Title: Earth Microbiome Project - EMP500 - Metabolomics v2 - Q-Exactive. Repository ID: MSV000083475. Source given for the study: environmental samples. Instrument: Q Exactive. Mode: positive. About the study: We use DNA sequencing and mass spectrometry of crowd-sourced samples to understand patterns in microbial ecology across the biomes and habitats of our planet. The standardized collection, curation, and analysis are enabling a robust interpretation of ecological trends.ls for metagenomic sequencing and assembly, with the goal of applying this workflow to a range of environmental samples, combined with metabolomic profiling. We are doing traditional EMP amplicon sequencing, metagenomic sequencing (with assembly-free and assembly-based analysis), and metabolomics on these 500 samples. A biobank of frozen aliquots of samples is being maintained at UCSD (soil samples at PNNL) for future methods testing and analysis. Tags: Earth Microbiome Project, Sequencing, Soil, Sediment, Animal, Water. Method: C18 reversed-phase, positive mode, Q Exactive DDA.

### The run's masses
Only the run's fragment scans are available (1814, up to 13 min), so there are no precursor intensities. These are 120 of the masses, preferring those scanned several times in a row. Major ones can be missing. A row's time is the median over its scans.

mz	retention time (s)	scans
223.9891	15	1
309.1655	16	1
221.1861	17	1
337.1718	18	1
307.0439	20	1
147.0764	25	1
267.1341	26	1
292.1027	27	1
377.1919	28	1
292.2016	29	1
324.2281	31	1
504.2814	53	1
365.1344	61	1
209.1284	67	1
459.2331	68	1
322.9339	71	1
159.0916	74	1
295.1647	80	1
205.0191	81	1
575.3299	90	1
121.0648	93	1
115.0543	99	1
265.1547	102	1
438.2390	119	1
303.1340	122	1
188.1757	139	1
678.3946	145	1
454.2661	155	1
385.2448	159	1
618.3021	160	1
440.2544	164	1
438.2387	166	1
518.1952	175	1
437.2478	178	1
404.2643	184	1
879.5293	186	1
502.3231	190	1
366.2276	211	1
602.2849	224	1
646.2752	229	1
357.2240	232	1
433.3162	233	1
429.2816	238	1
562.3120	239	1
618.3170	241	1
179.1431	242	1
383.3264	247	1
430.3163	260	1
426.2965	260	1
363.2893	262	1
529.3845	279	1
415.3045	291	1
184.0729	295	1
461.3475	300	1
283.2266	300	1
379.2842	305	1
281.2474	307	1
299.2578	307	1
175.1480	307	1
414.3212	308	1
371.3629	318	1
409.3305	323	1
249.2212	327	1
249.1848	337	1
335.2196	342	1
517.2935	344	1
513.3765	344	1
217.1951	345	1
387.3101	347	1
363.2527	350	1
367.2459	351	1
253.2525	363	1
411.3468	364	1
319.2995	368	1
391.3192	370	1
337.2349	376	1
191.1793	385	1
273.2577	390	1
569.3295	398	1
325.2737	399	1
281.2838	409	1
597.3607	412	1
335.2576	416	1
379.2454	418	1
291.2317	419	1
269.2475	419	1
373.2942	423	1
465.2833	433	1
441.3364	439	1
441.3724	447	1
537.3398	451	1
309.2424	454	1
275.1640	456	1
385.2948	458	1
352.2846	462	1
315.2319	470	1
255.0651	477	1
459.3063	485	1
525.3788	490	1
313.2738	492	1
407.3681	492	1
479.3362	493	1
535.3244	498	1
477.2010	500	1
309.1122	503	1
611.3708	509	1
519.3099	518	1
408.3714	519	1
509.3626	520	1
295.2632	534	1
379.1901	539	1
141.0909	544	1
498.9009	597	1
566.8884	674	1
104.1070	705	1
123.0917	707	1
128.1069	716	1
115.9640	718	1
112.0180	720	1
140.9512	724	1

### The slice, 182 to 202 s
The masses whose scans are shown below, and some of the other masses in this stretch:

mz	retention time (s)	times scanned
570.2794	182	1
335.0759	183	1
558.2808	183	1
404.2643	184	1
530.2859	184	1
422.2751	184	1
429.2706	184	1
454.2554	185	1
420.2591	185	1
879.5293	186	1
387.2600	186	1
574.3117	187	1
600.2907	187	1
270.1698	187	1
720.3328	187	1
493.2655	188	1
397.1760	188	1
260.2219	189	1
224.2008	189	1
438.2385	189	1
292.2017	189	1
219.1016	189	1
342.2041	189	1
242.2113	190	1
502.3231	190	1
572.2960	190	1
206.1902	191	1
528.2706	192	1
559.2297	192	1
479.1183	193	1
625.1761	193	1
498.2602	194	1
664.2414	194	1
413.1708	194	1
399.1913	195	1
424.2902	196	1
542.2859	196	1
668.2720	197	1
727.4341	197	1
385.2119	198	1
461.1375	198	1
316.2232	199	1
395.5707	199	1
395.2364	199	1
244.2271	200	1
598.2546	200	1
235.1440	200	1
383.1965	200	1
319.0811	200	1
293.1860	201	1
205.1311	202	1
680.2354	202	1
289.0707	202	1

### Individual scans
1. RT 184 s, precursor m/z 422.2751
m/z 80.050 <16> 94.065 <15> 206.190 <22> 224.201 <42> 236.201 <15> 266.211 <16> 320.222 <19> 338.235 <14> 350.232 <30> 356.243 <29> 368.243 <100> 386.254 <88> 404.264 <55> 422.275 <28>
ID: Tentative composition C20H40NO8+. Confidence 0.85.
Assigned peaks:
- m/z 80.050 C5H6N+
- m/z 94.065 C6H8N+
- m/z 206.190 C14H24N+
- m/z 224.201 C14H26NO+
- m/z 320.222 C19H30NO3+
- m/z 350.232 C20H32NO4+
- m/z 356.243 C19H34NO5+
- m/z 368.243 C20H34NO5+ loss of 3 H2O
- m/z 386.254 C20H36NO6+ loss of 2 H2O
- m/z 404.264 C20H38NO7+ loss of H2O
- m/z 422.275 precursor

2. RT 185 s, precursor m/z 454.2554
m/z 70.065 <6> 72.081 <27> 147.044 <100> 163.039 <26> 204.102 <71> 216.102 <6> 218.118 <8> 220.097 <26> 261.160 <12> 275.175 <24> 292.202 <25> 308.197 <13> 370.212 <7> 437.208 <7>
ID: Losses from the precursor: C6H10O4 to 308.197, C6H10O5 to 292.202. By mass alone: 72.081 C4H10N+, 70.065 C4H8N+. Ranked ion formulas (unconfirmed): C22H36N3O7+ 0.35. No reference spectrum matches.

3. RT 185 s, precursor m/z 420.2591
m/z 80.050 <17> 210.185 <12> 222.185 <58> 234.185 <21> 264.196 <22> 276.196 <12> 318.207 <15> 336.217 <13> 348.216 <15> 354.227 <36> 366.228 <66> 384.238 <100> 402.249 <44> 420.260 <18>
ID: Tentative composition C20H38NO8+. Confidence 0.87.
Assigned peaks:
- m/z 80.050 C5H6N+
- m/z 210.185 C13H24NO+
- m/z 222.185 C14H24NO+
- m/z 276.196 C17H26NO2+
- m/z 318.207 C19H28NO3+
- m/z 336.217 C19H30NO4+
- m/z 348.216 C20H30NO4+
- m/z 354.227 C19H32NO5+
- m/z 366.228 C20H32NO5+ loss of 3 H2O
- m/z 384.238 C20H34NO6+ loss of 2 H2O
- m/z 402.249 C20H36NO7+ loss of H2O
- m/z 420.260 precursor

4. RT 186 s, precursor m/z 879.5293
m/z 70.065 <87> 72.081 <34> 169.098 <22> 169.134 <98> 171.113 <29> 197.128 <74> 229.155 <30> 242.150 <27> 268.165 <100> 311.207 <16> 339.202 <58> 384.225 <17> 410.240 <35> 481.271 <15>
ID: By mass alone: 171.113 C8H15N2O2+, 169.134 C9H17N2O+, 169.098 C8H13N2O2+, 72.081 C4H10N+, 70.065 C4H8N+. Commonly read as 70.065 (proline immonium), though other structures fit. Formula: undetermined. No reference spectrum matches.

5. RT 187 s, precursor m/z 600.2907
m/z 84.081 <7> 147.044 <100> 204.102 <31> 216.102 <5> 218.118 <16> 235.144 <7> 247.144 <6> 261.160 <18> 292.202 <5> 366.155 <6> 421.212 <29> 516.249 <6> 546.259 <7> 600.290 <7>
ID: C31H42N3O9+; most likely C31H41N3O9 as [M+H]+. No structure assigned. Confidence 0.93.
Assigned peaks:
- m/z 84.081 C5H10N+
- m/z 147.044 C9H7O2+
- m/z 204.102 C12H14NO2+
- m/z 216.102 C13H14NO2+
- m/z 218.118 C13H16NO2+
- m/z 235.144 C13H19N2O2+
- m/z 247.144 C14H19N2O2+
- m/z 261.160 C15H21N2O2+
- m/z 292.202 C16H26N3O2+
- m/z 366.155 C18H24NO7+
- m/z 421.212 C25H29N2O4+
- m/z 516.249 C30H34N3O5+
- m/z 546.259 C31H36N3O6+ loss of 3 H2O
- m/z 600.290 precursor

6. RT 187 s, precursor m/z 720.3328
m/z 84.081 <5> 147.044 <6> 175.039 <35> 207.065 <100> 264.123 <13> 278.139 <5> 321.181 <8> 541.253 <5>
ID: C35H50N3O13+; most likely C35H49N3O13 as [M+H]+. No structure assigned. Confidence 0.95. Likely class: Phenols.
Assigned peaks:
- m/z 84.081 C5H10N+
- m/z 147.044 C9H7O2+
- m/z 175.039 C10H7O3+
- m/z 207.065 C11H11O4+
- m/z 264.123 C14H18NO4+
- m/z 278.139 C15H20NO4+
- m/z 321.181 C17H25N2O4+
- m/z 541.253 C29H37N2O8+
Possible structures for C35H49N3O13 [M+H]+ (probability):
- COc1cc(C=CC(=O)NCCCNCCCCNC(=O)C=Cc2cc(OC)c(OC3OC(CO)C(O)C(O)C3O)c(OC)c2)cc(OC)c1O (in silico), p=0.07
- COc1cc(C=CC(=O)NCCCCNCCCNC(=O)C=Cc2cc(OC)c(OC3OC(CO)C(O)C(O)C3O)c(OC)c2)cc(OC)c1O (in silico), p=0.03
- other, p=0.90

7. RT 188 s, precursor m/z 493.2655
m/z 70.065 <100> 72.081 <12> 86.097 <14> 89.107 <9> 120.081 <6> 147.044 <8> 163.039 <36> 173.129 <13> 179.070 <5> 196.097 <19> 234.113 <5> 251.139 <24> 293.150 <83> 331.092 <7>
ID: C24H37N4O7+; most likely C24H36N4O7 as [M+H]+. No structure assigned. Confidence 0.93. Likely class: Polypeptides. A better scan would help confirm this.
Assigned peaks:
- m/z 70.065 C4H8N+
- m/z 72.081 C4H10N+
- m/z 86.097 C5H12N+
- m/z 89.107 C4H13N2+
- m/z 120.081 C8H10N+
- m/z 147.044 C9H7O2+
- m/z 163.039 C9H7O3+
- m/z 173.129 C8H17N2O2+
- m/z 179.070 C10H11O3+
- m/z 196.097 C10H14NO3+
- m/z 234.113 C13H16NO3+
- m/z 251.139 C13H19N2O3+
- m/z 293.150 C15H21N2O4+
Possible structures for C24H36N4O7 [M+H]+ (probability):
- CC(C)CC(NC(=O)C(N)C(C)C)C(=O)NC(CC(=O)O)C(=O)NC(Cc1ccccc1)C(=O)O (in silico), p=0.13
- other, p=0.87

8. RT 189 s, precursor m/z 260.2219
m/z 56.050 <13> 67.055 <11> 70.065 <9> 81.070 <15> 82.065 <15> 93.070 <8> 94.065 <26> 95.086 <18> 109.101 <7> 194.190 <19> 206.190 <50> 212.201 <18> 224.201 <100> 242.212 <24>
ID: Composition C14H30NO3+; not identified further. Confidence 0.99.
Assigned peaks:
- m/z 56.050 C3H6N+
- m/z 67.055 C5H7+
- m/z 70.065 C4H8N+
- m/z 81.070 C6H9+
- m/z 82.065 C5H8N+
- m/z 93.070 C7H9+
- m/z 94.065 C6H8N+
- m/z 95.086 C7H11+
- m/z 109.101 C8H13+
- m/z 194.190 C13H24N+
- m/z 206.190 C14H24N+ loss of 3 H2O
- m/z 212.201 C13H26NO+ loss of CH4O2
- m/z 224.201 C14H26NO+ loss of 2 H2O
- m/z 242.212 C14H28NO2+ loss of H2O

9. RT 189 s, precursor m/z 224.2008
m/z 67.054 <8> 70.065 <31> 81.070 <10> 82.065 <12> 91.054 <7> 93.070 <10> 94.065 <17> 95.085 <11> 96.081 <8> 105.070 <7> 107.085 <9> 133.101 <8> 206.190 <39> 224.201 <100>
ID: Composition C14H26NO+; not identified further. Confidence 1.00.
Assigned peaks:
- m/z 67.054 C5H7+
- m/z 70.065 C4H8N+
- m/z 81.070 C6H9+
- m/z 82.065 C5H8N+
- m/z 91.054 C7H7+
- m/z 93.070 C7H9+
- m/z 94.065 C6H8N+
- m/z 95.085 C7H11+
- m/z 96.081 C6H10N+
- m/z 105.070 C8H9+
- m/z 107.085 C8H11+
- m/z 206.190 C14H24N+ loss of H2O
- m/z 224.201 precursor

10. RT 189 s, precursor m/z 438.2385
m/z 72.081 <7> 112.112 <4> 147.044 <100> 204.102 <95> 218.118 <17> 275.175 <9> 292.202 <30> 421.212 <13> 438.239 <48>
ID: Composition C25H32N3O4+; not identified further. Confidence 1.00.
Assigned peaks:
- m/z 72.081 C4H10N+
- m/z 112.112 C7H14N+
- m/z 147.044 C9H7O2+
- m/z 204.102 C12H14NO2+
- m/z 218.118 C13H16NO2+
- m/z 275.175 C16H23N2O2+
- m/z 292.202 C16H26N3O2+
- m/z 421.212 C25H29N2O4+ loss of NH3
- m/z 438.239 precursor

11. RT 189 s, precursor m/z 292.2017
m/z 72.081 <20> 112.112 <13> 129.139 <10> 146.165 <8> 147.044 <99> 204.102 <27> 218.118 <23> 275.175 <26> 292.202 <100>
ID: Composition C16H26N3O2+; not identified further. Confidence 0.97. Likely class: Benzene and substituted derivatives.
Assigned peaks:
- m/z 72.081 C4H10N+
- m/z 112.112 C7H14N+
- m/z 129.139 C7H17N2+
- m/z 146.165 C7H20N3+
- m/z 147.044 C9H7O2+
- m/z 204.102 C12H14NO2+ loss of C4H12N2
- m/z 218.118 C13H16NO2+ loss of C3H10N2
- m/z 275.175 C16H23N2O2+ loss of NH3
- m/z 292.202 precursor

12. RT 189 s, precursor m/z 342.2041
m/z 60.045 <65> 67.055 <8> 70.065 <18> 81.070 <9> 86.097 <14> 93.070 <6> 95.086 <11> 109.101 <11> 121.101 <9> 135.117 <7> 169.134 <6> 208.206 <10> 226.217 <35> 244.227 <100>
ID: Tentative composition C14H33NO6P+. Confidence 0.79.
Assigned peaks:
- m/z 60.045 C2H6NO+
- m/z 67.055 C5H7+
- m/z 70.065 C4H8N+
- m/z 81.070 C6H9+
- m/z 86.097 C5H12N+
- m/z 93.070 C7H9+
- m/z 95.086 C7H11+
- m/z 109.101 C8H13+
- m/z 244.227 C14H30NO2+ loss of H3PO4

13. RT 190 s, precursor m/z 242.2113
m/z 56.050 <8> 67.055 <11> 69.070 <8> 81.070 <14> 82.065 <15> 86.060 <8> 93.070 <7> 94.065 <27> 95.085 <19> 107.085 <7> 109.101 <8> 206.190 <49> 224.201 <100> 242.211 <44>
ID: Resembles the [M+H]+ spectrum of 2-hydroxypentadecanal oxime (CCCCCCCCCCCCCC(O)C=NO, m/z 258.2428); the precursor differs by -CH4. So [M+H]+ of C14H27NO2. Treat the relationship as a lead only.
Assigned peaks:
- m/z 56.050 C3H6N+
- m/z 67.055 C5H7+
- m/z 69.070 C5H9+
- m/z 81.070 C6H9+
- m/z 82.065 C5H8N+
- m/z 86.060 C4H8NO+
- m/z 93.070 C7H9+
- m/z 94.065 C6H8N+
- m/z 95.085 C7H11+
- m/z 107.085 C8H11+
- m/z 109.101 C8H13+
- m/z 206.190 C14H24N+ loss of 2 H2O
- m/z 224.201 C14H26NO+ loss of H2O
- m/z 242.211 precursor

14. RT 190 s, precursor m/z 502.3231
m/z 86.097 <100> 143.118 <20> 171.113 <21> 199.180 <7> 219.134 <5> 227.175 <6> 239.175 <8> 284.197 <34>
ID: C23H44N5O7+; most likely C23H43N5O7 as [M+H]+. No structure assigned. Confidence 0.95. Likely class: Carboxylic acids and derivatives.
Assigned peaks:
- m/z 86.097 C5H12N+
- m/z 143.118 C7H15N2O+
- m/z 171.113 C8H15N2O2+
- m/z 199.180 C11H23N2O+
- m/z 219.134 C9H19N2O4+
- m/z 227.175 C12H23N2O2+
- m/z 239.175 C13H23N2O2+
- m/z 284.197 C14H26N3O3+

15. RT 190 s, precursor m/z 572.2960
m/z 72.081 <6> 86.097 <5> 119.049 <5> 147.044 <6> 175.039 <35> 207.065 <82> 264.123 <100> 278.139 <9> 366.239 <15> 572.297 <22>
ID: C30H42N3O8+; most likely C30H41N3O8 as [M+H]+. No structure assigned. Confidence 0.98.
Assigned peaks:
- m/z 72.081 C4H10N+
- m/z 86.097 C5H12N+
- m/z 119.049 C8H7O+
- m/z 147.044 C9H7O2+
- m/z 175.039 C10H7O3+
- m/z 207.065 C11H11O4+
- m/z 264.123 C14H18NO4+
- m/z 278.139 C15H20NO4+
- m/z 366.239 C19H32N3O4+
- m/z 572.297 precursor
Possible structures for C30H41N3O8 [M+H]+ (probability):
- COc1cc(C=CC(=O)NCCCNCCCCNC(=O)C=Cc2cc(OC)c(OC)c(OC)c2)cc(OC)c1O (in silico), p=0.08
- COc1cc(C=CC(=O)NCCCCNCCCCNC(=O)C=Cc2cc(OC)c(O)c(OC)c2)cc(OC)c1O (in silico), p=0.05
- other, p=0.87

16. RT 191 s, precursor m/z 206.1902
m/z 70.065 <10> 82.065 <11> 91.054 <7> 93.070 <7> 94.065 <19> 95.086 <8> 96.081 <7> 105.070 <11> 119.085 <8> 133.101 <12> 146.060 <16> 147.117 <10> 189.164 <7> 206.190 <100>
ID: Elutes with scan 13, and the two masses fit one molecule, C14H27NO2, as [M+H]+ there and [M+H-2H2O]+ here. The ion is then C14H24N+.
Assigned peaks:
- m/z 70.065 C4H8N+
- m/z 82.065 C5H8N+
- m/z 91.054 C7H7+
- m/z 93.070 C7H9+
- m/z 94.065 C6H8N+
- m/z 95.086 C7H11+
- m/z 96.081 C6H10N+
- m/z 105.070 C8H9+
- m/z 119.085 C9H11+ loss of C5H13N
- m/z 133.101 C10H13+ loss of C4H11N
- m/z 147.117 C11H15+ loss of C3H9N
- m/z 189.164 C14H21+ loss of NH3
- m/z 206.190 precursor

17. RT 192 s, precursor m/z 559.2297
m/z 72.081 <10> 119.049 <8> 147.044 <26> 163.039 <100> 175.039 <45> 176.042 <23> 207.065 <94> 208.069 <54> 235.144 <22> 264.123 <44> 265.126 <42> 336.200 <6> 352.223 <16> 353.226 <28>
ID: By mass alone: 72.081 C4H10N+. Formula: undetermined. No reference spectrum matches.

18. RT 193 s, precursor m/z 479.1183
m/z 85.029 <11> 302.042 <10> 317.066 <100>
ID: [M+H]+ of Isorhamnetin-3-O-glucoside (C22H22O12); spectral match. COc1cc(-c2oc3cc(O)cc(O)c3c(=O)c2OC2OC(CO)C(O)C(O)C2O)ccc1O The spectrum does not separate it from Rhamnetin 3-galactoside (COc1cc(O)c2c(=O)c(OC3OC(CO)C(O)C(O)C3O)c(-c3ccc(O)c(O)c3)oc2c1). Belongs to Phenylpropanoids and polyketides / Flavonoids.
Assigned peaks:
- m/z 85.029 C4H5O2+
- m/z 302.042 C15H10O7+•
- m/z 317.066 C16H13O7+

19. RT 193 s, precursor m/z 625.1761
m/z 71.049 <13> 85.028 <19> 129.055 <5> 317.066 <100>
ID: Composition C28H33O16+; not identified further. Confidence 1.00. Likely class: Flavonoids.
Assigned peaks:
- m/z 71.049 C4H7O+
- m/z 85.028 C4H5O2+
- m/z 129.055 C6H9O3+
- m/z 317.066 C16H13O7+

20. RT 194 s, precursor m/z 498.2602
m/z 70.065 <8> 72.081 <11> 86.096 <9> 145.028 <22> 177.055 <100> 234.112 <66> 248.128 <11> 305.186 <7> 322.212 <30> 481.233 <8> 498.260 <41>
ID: Composition C27H36N3O6+; not identified further. Confidence 1.00. Likely class: Phenols.
Assigned peaks:
- m/z 70.065 C4H8N+
- m/z 72.081 C4H10N+
- m/z 86.096 C5H12N+
- m/z 145.028 C9H5O2+
- m/z 177.055 C10H9O3+
- m/z 234.112 C13H16NO3+
- m/z 248.128 C14H18NO3+
- m/z 305.186 C17H25N2O3+
- m/z 322.212 C17H28N3O3+
- m/z 481.233 C27H33N2O6+ loss of NH3
- m/z 498.260 precursor

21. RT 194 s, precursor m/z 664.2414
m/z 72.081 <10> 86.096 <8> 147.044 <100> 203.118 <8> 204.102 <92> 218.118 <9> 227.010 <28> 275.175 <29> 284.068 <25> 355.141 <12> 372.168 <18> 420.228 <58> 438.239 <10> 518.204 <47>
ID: By mass alone: 86.096 C5H12N+, 72.081 C4H10N+. Formula: undetermined. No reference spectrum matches.

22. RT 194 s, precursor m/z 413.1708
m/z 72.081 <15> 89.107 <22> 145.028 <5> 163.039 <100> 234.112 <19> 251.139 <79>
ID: [M+H]+ of C22H24N2O6; best candidate, uncertain: Dicaffeoylputrescine, O=C(C=Cc1ccc(O)c(O)c1)NCCCCNC(=O)C=Cc1ccc(O)c(O)c1. Confidence 0.65. Likely class: Cinnamic acids and derivatives.
Assigned peaks:
- m/z 72.081 C4H10N+
- m/z 89.107 C4H13N2+
- m/z 145.028 C9H5O2+
- m/z 163.039 C9H7O3+
- m/z 234.112 C13H16NO3+
- m/z 251.139 C13H19N2O3+
Possible structures for C22H24N2O6 [M+H]+ (probability):
- Dicaffeoylputrescine, O=C(C=Cc1ccc(O)c(O)c1)NCCCCNC(=O)C=Cc1ccc(O)c(O)c1, p=0.65
- other, p=0.35

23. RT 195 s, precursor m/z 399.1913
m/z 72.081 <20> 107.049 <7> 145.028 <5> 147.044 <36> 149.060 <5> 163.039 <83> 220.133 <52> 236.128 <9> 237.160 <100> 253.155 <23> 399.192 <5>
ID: C22H27N2O5+; most likely C22H26N2O5 as [M+H]+. No structure assigned. Confidence 0.95. Likely class: Cinnamic acids and derivatives.
Assigned peaks:
- m/z 72.081 C4H10N+
- m/z 107.049 C7H7O+
- m/z 145.028 C9H5O2+
- m/z 147.044 C9H7O2+
- m/z 149.060 C9H9O2+
- m/z 163.039 C9H7O3+
- m/z 220.133 C13H18NO2+
- m/z 236.128 C13H18NO3+
- m/z 237.160 C13H21N2O2+
- m/z 253.155 C13H21N2O3+
- m/z 399.192 precursor
Possible structures for C22H26N2O5 [M+H]+ (probability):
- O=C(C=Cc1ccc(O)c(O)c1)NCCCCNC(=O)CCc1ccc(O)cc1 (in silico), p=0.22
- other, p=0.78

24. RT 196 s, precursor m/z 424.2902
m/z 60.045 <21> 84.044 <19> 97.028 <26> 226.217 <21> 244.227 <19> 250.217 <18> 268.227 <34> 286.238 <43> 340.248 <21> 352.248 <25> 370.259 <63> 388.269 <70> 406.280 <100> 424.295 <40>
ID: The ion is best explained as C20H42NO8+.
Assigned peaks:
- m/z 60.045 C2H6NO+
- m/z 84.044 C4H6NO+
- m/z 97.028 C5H5O2+
- m/z 226.217 C14H28NO+
- m/z 244.227 C14H30NO2+
- m/z 286.238 C16H32NO3+
- m/z 340.248 C19H34NO4+
- m/z 352.248 C20H34NO4+
- m/z 370.259 C20H36NO5+ loss of 3 H2O
- m/z 388.269 C20H38NO6+ loss of 2 H2O
- m/z 406.280 C20H40NO7+ loss of H2O
- m/z 424.295 precursor

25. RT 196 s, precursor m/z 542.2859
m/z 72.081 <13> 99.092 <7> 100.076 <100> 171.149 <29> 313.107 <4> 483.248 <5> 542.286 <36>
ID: C29H40N3O7+; most likely C29H39N3O7 as [M+H]+. No structure assigned. Confidence 0.86.
Assigned peaks:
- m/z 72.081 C4H10N+
- m/z 99.092 C5H11N2+
- m/z 100.076 C5H10NO+
- m/z 171.149 C9H19N2O+
- m/z 313.107 C18H17O5+
- m/z 483.248 C27H35N2O6+ loss of C2H5NO
- m/z 542.286 precursor

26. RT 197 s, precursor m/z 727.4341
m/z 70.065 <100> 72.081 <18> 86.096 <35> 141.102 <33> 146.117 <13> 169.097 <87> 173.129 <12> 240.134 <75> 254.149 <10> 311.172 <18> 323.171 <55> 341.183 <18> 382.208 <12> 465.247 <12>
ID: By mass alone: 173.129 C8H17N2O2+, 169.097 C8H13N2O2+, 146.117 C7H16NO2+, 141.102 C7H13N2O+, 86.096 C5H12N+, 72.081 C4H10N+, 70.065 C4H8N+. Commonly read as 86.096 (leucine or isoleucine immonium), 70.065 (proline immonium), though other structures fit. Formula: undetermined. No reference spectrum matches.

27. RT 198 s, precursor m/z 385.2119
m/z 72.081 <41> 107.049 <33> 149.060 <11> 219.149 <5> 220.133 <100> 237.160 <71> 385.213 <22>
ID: Composition C22H29N2O4+; not identified further. Confidence 0.98.
Assigned peaks:
- m/z 72.081 C4H10N+
- m/z 107.049 C7H7O+
- m/z 149.060 C9H9O2+
- m/z 219.149 C13H19N2O+
- m/z 220.133 C13H18NO2+
- m/z 237.160 C13H21N2O2+
- m/z 385.213 precursor

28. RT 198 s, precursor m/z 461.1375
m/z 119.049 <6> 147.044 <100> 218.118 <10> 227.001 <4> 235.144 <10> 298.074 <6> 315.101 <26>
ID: C22H25N2O7S+; most likely C22H24N2O7S as [M+H]+. No structure assigned. Confidence 0.92. Likely class: Cinnamic acids and derivatives.
Assigned peaks:
- m/z 119.049 C8H7O+
- m/z 147.044 C9H7O2+
- m/z 218.118 C13H16NO2+
- m/z 227.001 C9H7O5S+
- m/z 235.144 C13H19N2O2+
- m/z 298.074 C13H16NO5S+
Possible structures for C22H24N2O7S [M+H]+ (probability):
- O=C(C=Cc1ccc(O)cc1)NCCCCNC(=O)C=Cc1ccc(OS(=O)(=O)O)cc1 (in silico), p=0.21
- other, p=0.79

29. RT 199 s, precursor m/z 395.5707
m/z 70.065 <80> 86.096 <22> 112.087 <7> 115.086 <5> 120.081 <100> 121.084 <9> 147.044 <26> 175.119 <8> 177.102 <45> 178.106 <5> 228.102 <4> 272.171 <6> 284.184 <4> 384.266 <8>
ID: By mass alone: 120.081 C8H10N+, 112.087 C5H10N3+, 86.096 C5H12N+, 70.065 C4H8N+. Commonly read as 120.081 (phenylalanine immonium), 86.096 (leucine or isoleucine immonium), 70.065 (proline immonium), though other structures fit. Formula: undetermined. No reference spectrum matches.

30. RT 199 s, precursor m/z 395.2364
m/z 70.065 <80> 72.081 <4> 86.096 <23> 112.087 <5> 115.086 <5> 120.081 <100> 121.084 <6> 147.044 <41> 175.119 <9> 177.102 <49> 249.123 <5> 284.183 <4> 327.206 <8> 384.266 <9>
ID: By mass alone: 120.081 C8H10N+, 112.087 C5H10N3+, 86.096 C5H12N+, 70.065 C4H8N+. Commonly read as 120.081 (phenylalanine immonium), 86.096 (leucine or isoleucine immonium), 70.065 (proline immonium), though other structures fit. Ranked ion formulas (unconfirmed): C21H35N2O3S+ 0.45. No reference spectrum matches.

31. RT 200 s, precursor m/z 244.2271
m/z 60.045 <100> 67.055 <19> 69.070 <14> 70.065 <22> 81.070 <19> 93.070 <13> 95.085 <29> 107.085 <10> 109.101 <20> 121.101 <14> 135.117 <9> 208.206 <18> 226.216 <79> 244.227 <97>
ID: Level 3: related to SPB 17:1;O2, with -C3H6 (-42.0470 Da). Formula C14H29NO2, [M+H]+. The link is tentative.
Assigned peaks:
- m/z 60.045 C2H6NO+
- m/z 67.055 C5H7+
- m/z 69.070 C5H9+
- m/z 70.065 C4H8N+
- m/z 81.070 C6H9+
- m/z 93.070 C7H9+
- m/z 95.085 C7H11+
- m/z 107.085 C8H11+
- m/z 109.101 C8H13+
- m/z 208.206 C14H26N+ loss of 2 H2O
- m/z 226.216 C14H28NO+ loss of H2O
- m/z 244.227 precursor

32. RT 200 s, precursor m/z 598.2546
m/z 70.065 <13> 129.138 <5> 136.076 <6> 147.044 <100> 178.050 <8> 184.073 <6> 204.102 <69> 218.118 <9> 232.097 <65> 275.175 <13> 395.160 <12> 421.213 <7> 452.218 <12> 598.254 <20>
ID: By mass alone: 136.076 C8H10NO+, 129.138 C7H17N2+, 70.065 C4H8N+. Ranked ion formulas (unconfirmed): C34H36N3O7+ 0.29. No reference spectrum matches.

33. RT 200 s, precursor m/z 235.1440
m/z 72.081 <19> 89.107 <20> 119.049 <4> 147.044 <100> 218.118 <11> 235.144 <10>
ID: Composition C13H19N2O2+; not identified further. Confidence 1.00. Likely class: Cinnamic acids and derivatives.
Assigned peaks:
- m/z 72.081 C4H10N+
- m/z 89.107 C4H13N2+
- m/z 119.049 C8H7O+
- m/z 147.044 C9H7O2+ loss of C4H12N2
- m/z 218.118 C13H16NO2+ loss of NH3
- m/z 235.144 precursor

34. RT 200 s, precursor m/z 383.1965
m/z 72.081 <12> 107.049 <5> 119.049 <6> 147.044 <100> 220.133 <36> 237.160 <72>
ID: C22H27N2O4+; most likely C22H26N2O4 as [M+H]+. No structure assigned. Confidence 0.87. Likely class: Cinnamic acids and derivatives.
Assigned peaks:
- m/z 72.081 C4H10N+
- m/z 107.049 C7H7O+
- m/z 119.049 C8H7O+
- m/z 147.044 C9H7O2+
- m/z 220.133 C13H18NO2+
- m/z 237.160 C13H21N2O2+
Possible structures for C22H26N2O4 [M+H]+ (probability):
- O=C(C=Cc1ccc(O)cc1)NCCCCNC(=O)CCc1ccc(O)cc1 (in silico), p=0.16
- other, p=0.84

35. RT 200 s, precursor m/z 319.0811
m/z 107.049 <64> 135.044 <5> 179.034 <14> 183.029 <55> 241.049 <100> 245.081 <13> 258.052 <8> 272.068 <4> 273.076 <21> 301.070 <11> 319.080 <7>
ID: C16H15O7+; most likely C16H14O7 as [M+H]+. No structure assigned. Confidence 1.00.
Assigned peaks:
- m/z 107.049 C7H7O+
- m/z 135.044 C8H7O2+
- m/z 179.034 C9H7O4+
- m/z 183.029 C8H7O5+
- m/z 241.049 C14H9O4+ loss of C2H6O3
- m/z 245.081 C14H13O4+ loss of C2H2O3
- m/z 273.076 C15H13O5+ loss of CH2O2
- m/z 301.070 C16H13O6+ loss of H2O
- m/z 319.080 precursor
Possible structures for C16H14O7 [M+H]+ (probability):
- COc1c(O)cc2c(c1O)C(=O)C(O)C(c1ccc(O)cc1)O2, p=0.23
- other, p=0.77

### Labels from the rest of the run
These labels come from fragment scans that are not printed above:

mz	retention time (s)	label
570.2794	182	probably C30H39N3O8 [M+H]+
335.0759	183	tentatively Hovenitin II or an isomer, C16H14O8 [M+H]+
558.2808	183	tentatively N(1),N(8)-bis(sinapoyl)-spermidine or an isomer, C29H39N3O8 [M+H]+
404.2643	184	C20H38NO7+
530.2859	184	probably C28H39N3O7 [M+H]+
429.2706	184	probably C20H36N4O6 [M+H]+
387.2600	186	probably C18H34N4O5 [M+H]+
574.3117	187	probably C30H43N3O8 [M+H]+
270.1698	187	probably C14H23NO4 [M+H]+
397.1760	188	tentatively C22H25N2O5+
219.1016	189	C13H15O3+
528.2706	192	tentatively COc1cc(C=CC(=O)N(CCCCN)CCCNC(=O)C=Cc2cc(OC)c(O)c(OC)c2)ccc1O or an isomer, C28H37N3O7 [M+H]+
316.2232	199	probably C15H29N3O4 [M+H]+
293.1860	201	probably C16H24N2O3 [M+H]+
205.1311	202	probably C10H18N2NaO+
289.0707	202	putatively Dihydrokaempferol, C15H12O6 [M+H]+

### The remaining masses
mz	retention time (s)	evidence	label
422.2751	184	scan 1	tentatively C20H40NO8+
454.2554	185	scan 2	unassigned
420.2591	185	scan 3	tentatively C20H38NO8+
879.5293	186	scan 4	unassigned
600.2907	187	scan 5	probably C31H41N3O9 [M+H]+
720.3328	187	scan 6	probably C35H49N3O13 [M+H]+
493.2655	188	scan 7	probably C24H36N4O7 [M+H]+
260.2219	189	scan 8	C14H30NO3+
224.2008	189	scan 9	C14H26NO+
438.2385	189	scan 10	C25H32N3O4+
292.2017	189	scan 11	C16H26N3O2+
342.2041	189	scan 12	tentatively C14H33NO6P+
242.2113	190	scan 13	probably C14H27NO2 [M+H]+
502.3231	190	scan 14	probably C23H43N5O7 [M+H]+
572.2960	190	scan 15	probably C30H41N3O8 [M+H]+
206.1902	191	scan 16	C14H24N+
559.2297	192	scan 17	unassigned
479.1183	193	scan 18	putatively Isorhamnetin-3-O-glucoside or an isomer, C22H22O12 [M+H]+
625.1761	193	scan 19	C28H33O16+
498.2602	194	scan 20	C27H36N3O6+
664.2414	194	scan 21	unassigned
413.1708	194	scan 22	tentatively Dicaffeoylputrescine, C22H24N2O6 [M+H]+
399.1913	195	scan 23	probably C22H26N2O5 [M+H]+
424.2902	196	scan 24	C20H42NO8+
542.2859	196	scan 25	probably C29H39N3O7 [M+H]+
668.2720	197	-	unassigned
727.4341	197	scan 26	unassigned
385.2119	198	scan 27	C22H29N2O4+
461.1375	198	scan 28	probably C22H24N2O7S [M+H]+
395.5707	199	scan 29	unassigned
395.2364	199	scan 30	unassigned
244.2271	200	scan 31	probably C14H29NO2 [M+H]+
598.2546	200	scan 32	unassigned
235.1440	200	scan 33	C13H19N2O2+
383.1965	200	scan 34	probably C22H26N2O4 [M+H]+
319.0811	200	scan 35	probably C16H14O7 [M+H]+
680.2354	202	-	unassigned